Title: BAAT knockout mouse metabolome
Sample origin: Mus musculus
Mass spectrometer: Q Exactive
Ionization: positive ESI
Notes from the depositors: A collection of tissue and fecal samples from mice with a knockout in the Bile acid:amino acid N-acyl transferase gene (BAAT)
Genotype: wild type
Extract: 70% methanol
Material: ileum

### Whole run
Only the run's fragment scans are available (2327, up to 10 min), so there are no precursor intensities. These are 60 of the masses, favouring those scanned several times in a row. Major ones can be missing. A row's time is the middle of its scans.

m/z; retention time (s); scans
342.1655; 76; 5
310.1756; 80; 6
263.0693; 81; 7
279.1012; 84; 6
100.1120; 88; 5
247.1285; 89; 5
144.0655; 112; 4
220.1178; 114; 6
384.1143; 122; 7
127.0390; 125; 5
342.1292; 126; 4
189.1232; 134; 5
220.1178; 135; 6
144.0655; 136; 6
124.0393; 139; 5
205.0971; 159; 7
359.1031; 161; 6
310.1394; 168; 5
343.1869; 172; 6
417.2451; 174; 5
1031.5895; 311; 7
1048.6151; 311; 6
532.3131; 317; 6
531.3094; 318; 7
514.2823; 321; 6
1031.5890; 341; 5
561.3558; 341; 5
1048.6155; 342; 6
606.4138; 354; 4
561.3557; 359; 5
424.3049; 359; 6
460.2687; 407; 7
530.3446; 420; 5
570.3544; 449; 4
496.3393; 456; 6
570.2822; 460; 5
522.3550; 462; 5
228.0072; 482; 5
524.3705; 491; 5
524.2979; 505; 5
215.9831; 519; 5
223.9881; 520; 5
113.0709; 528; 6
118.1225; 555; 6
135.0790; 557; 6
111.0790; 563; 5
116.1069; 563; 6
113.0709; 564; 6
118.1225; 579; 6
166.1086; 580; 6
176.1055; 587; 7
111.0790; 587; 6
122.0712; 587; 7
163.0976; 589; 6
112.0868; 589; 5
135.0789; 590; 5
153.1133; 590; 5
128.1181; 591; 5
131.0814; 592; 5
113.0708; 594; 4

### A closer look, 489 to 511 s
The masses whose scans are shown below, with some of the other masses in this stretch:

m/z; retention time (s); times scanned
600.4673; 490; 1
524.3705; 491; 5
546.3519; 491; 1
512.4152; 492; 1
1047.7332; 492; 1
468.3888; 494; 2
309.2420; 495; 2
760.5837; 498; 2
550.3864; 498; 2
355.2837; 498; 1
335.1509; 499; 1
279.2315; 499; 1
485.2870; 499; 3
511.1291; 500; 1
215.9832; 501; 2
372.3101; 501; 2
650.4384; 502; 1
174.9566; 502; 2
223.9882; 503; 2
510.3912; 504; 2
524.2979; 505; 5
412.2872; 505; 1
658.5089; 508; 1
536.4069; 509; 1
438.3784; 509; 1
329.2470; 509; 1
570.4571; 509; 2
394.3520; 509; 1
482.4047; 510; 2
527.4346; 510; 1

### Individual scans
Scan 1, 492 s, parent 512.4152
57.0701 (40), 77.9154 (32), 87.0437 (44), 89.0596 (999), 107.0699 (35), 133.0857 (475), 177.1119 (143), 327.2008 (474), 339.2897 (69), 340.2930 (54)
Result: Likely formula C26H54O8 ([M+NH4]+, ion C26H58NO8+). Confidence 0.96. Class: Organooxygen compounds.
Assigned peaks:
  327.2008: C14H31O8+
  177.1119: C8H17O4+
  133.0857: C6H13O3+
  89.0596: C4H9O2+
  87.0437: C4H7O2+
  57.0701: C4H9+

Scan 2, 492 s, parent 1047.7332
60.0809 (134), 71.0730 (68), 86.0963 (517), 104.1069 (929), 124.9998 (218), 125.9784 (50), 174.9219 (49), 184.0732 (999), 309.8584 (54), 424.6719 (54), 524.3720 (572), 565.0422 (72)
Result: Ion formula C52H109N2O14P2+; adduct and structure open. Confidence 0.99. Class: Glycerophospholipids.
Assigned peaks:
  184.0732: C5H15NO4P+
  124.9998: C2H6O4P+
  104.1069: C5H14NO+
  86.0963: C5H12N+
  60.0809: C3H10N+

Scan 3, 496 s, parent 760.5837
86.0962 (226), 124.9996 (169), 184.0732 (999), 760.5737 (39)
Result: [M+H]+ of PC 34:1, C42H82NO8P (rule-based lipid annotation). Only the total of carbons and double bonds is known.
Assigned peaks:
  184.0732: C5H15NO4P+
  124.9996: C2H6O4P+
  86.0962: C5H12N+

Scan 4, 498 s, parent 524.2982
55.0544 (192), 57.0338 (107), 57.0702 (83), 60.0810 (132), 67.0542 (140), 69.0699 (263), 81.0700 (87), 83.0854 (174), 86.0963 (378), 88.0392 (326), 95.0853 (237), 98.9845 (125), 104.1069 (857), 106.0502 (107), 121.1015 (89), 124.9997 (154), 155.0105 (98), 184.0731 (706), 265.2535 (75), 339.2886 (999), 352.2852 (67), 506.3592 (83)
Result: Likely formula C24H46NO9P ([M+H]+, ion C24H47NO9P+). Confidence 0.87. Class: Glycerophospholipids. This scan alone may not settle the call.
Assigned peaks:
  352.2852: C21H38NO3+
  339.2886: C21H39O3+
  184.0731: C5H15NO4P+
  155.0105: C3H8O5P+
  124.9997: C2H6O4P+
  121.1015: C9H13+
  106.0502: C3H8NO3+
  104.1069: C5H14NO+
  98.9845: H4O4P+
  95.0853: C7H11+
  88.0392: C3H6NO2+
  86.0963: C5H12N+
  83.0854: C6H11+
  81.0700: C6H9+
  69.0699: C5H9+
  67.0542: C5H7+
  60.0810: C3H10N+
  57.0702: C4H9+
  57.0338: C3H5O+
  55.0544: C4H7+

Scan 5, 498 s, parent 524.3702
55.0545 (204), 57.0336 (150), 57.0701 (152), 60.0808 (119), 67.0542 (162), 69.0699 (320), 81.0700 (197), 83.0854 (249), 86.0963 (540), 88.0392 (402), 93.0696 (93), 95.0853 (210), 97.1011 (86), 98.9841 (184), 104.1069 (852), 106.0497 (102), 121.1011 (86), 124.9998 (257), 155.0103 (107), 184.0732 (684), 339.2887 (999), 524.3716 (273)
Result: LPC 18:0, C26H54NO7P, [M+H]+; lysophosphatidylcholine by its class-specific fragments. The spectrum gives chain length, not branching or attachment site.
Assigned peaks:
  524.3716: C26H55NO7P+ (precursor)
  339.2887: C21H39O3+
  184.0732: C5H15NO4P+
  155.0103: C3H8O5P+
  124.9998: C2H6O4P+
  121.1011: C9H13+
  106.0497: C3H8NO3+
  104.1069: C5H14NO+
  98.9841: H4O4P+
  97.1011: C7H13+
  95.0853: C7H11+
  93.0696: C7H9+
  88.0392: C3H6NO2+
  86.0963: C5H12N+
  83.0854: C6H11+
  81.0700: C6H9+
  69.0699: C5H9+
  67.0542: C5H7+
  60.0808: C3H10N+
  57.0701: C4H9+
  57.0336: C3H5O+
  55.0545: C4H7+

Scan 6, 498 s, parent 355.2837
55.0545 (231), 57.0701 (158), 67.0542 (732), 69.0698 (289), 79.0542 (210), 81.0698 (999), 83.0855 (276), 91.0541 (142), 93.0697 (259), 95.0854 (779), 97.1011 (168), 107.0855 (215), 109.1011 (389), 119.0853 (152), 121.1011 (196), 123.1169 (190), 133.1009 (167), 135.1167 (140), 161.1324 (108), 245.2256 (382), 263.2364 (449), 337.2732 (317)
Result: Likely formula C21H38O4 ([M+H]+, ion C21H39O4+). Confidence 0.96.
Assigned peaks:
  337.2732: C21H37O3+ (loss of H2O)
  263.2364: C18H31O+ (loss of C3H8O3)
  245.2256: C18H29+
  161.1324: C12H17+
  135.1167: C10H15+
  133.1009: C10H13+
  123.1169: C9H15+
  121.1011: C9H13+
  119.0853: C9H11+
  109.1011: C8H13+
  107.0855: C8H11+
  97.1011: C7H13+
  95.0854: C7H11+
  93.0697: C7H9+
  91.0541: C7H7+
  83.0855: C6H11+
  81.0698: C6H9+
  79.0542: C6H7+
  69.0698: C5H9+
  67.0542: C5H7+
  57.0701: C4H9+
  55.0545: C4H7+

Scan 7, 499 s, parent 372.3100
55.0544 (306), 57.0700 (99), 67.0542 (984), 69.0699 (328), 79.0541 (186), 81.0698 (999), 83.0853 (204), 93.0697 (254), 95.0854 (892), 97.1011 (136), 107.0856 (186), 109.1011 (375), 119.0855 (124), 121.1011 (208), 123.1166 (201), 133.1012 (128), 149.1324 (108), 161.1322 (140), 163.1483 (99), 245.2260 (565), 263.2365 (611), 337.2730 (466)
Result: Elutes with scan 6, and together they fit one molecule, C21H38O4, as [M+H]+ there and [M+NH4]+ here. [M+NH4]+ of C21H38O4. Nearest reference: MG 18:2; the fit is partial. (monoacylglycerol).
Assigned peaks:
  337.2730: C21H37O3+ (loss of H2O + NH3)
  263.2365: C18H31O+
  245.2260: C18H29+
  163.1483: C12H19+
  161.1322: C12H17+
  149.1324: C11H17+
  133.1012: C10H13+
  123.1166: C9H15+
  121.1011: C9H13+
  119.0855: C9H11+
  109.1011: C8H13+
  107.0856: C8H11+
  97.1011: C7H13+
  95.0854: C7H11+
  93.0697: C7H9+
  83.0853: C6H11+
  81.0698: C6H9+
  79.0541: C6H7+

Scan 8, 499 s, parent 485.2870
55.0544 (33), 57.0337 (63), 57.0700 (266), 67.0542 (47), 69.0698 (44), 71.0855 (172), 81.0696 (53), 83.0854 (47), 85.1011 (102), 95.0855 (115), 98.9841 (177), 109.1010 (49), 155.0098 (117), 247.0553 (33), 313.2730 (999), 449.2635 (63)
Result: A weak lead: LPG 16:0, C22H45O9P, [M+H]+. Confidence 0.67.
Assigned peaks:
  313.2730: C19H37O3+
  155.0098: C3H8O5P+
  109.1010: C8H13+
  98.9841: H4O4P+
  95.0855: C7H11+
  85.1011: C6H13+
  83.0854: C6H11+
  81.0696: C6H9+
  71.0855: C5H11+
  69.0698: C5H9+
  67.0542: C5H7+
  57.0700: C4H9+
  57.0337: C3H5O+

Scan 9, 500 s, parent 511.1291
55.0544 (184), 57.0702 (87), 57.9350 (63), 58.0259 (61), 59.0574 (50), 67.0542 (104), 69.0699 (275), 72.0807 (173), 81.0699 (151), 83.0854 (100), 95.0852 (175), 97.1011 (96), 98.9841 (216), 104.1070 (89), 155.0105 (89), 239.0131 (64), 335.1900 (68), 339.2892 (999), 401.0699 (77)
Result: Low-mass fragments fit 104.1070 C5H14NO+, 97.1011 C7H13+, 95.0852 C7H11+, 83.0854 C6H11+, 81.0699 C6H9+, 72.0807 C4H10N+, 69.0699 C5H9+, 67.0542 C5H7+, 57.0702 C4H9+, 55.0544 C4H7+.

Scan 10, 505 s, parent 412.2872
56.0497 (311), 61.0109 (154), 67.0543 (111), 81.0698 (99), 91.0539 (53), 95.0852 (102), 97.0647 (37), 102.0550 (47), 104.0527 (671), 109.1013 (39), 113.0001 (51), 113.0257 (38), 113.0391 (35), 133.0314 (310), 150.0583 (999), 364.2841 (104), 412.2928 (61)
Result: FA 18:2 amide of methionine, C23H41NO3S, [M+H]+ (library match). (N-acyl amide).
Assigned peaks:
  364.2841: C22H38NO3+ (loss of CH4S)
  150.0583: C5H12NO2S+
  133.0314: C5H9O2S+
  109.1013: C8H13+
  104.0527: C4H10NS+
  102.0550: C4H8NO2+
  97.0647: C6H9O+
  95.0852: C7H11+
  91.0539: C7H7+
  81.0698: C6H9+
  67.0543: C5H7+
  61.0109: C2H5S+
  56.0497: C3H6N+

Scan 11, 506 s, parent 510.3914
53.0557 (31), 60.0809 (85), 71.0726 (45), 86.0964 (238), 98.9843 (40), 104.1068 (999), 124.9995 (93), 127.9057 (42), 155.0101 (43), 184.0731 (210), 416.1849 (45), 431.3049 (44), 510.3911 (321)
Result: C26H56NO6P, seen as [M+H]+: LPC O-18:0. The spectrum gives chain length, not branching or attachment site. Class: ether lysophosphatidylcholine.
Assigned peaks:
  510.3911: C26H57NO6P+ (precursor)
  184.0731: C5H15NO4P+
  124.9995: C2H6O4P+
  104.1068: C5H14NO+
  86.0964: C5H12N+
  60.0809: C3H10N+

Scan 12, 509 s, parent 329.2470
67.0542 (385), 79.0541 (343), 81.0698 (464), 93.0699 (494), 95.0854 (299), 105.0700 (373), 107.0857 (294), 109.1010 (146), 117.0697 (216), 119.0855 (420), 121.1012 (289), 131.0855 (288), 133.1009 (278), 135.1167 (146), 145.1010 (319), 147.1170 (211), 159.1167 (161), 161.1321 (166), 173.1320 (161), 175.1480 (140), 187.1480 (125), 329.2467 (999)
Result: Ion formula C22H33O2+; adduct and structure open. Confidence 1.00. Class: Fatty Acyls.
Assigned peaks:
  329.2467: C22H33O2+ (precursor)
  187.1480: C14H19+
  175.1480: C13H19+
  173.1320: C13H17+
  161.1321: C12H17+
  159.1167: C12H15+
  147.1170: C11H15+
  145.1010: C11H13+
  135.1167: C10H15+
  133.1009: C10H13+
  131.0855: C10H11+
  121.1012: C9H13+
  119.0855: C9H11+
  117.0697: C9H9+
  109.1010: C8H13+
  107.0857: C8H11+
  105.0700: C8H9+
  95.0854: C7H11+
  93.0699: C7H9+
  81.0698: C6H9+
  79.0541: C6H7+
  67.0542: C5H7+

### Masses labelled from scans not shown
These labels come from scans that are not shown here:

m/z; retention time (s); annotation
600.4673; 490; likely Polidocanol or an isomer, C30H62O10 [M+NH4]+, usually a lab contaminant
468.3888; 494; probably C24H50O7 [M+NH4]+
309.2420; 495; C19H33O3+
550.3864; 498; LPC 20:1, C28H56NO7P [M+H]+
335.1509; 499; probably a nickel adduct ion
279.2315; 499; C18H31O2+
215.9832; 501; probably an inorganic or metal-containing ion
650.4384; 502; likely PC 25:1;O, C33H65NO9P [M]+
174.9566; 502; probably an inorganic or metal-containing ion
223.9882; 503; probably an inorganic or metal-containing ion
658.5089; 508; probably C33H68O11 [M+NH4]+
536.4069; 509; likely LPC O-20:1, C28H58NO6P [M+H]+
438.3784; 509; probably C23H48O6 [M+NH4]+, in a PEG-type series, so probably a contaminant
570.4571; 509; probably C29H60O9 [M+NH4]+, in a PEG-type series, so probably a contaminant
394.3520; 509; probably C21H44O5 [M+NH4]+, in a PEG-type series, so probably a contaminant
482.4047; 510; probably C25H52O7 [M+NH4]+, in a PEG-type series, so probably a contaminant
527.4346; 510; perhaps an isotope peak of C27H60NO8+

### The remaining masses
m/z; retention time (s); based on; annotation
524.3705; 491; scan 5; LPC 18:0, C26H54NO7P [M+H]+
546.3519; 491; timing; probably [M+Na]+ of the molecule that gives 524.3705 (LPC 18:0)
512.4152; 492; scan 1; probably C26H54O8 [M+NH4]+
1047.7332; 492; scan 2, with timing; probably [2M+H]+ of the molecule that gives 524.3705 (LPC 18:0)
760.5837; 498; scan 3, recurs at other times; PC 34:1, C42H82NO8P [M+H]+ (perhaps background, or a peak's tail)
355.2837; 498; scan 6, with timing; probably [M+H]+ of the molecule that gives 372.3101 (tentatively MG 18:2 or an isomer)
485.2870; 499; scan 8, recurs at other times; tentatively LPG 16:0, C22H45O9P [M+H]+ (perhaps background, or a peak's tail)
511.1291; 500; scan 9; no label
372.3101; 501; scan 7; tentatively MG 18:2 or an isomer, C21H38O4 [M+NH4]+
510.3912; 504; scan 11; putatively LPC O-18:0, C26H56NO6P [M+H]+
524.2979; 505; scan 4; probably C24H46NO9P [M+H]+
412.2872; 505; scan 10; putatively FA 18:2 amide of methionine, C23H41NO3S [M+H]+
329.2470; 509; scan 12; C22H33O2+

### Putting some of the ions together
- At 491 s, 3 masses probably come from one molecule, LPC 18:0 (C26H54NO7P): 524.3705 [M+H]+, 546.3519 [M+Na]+ and 1047.7332 [2M+H]+.
- At 501 s, 2 masses probably come from one molecule, tentatively MG 18:2 or an isomer (C21H38O4): 372.3101 [M+NH4]+ and 355.2837 [M+H]+.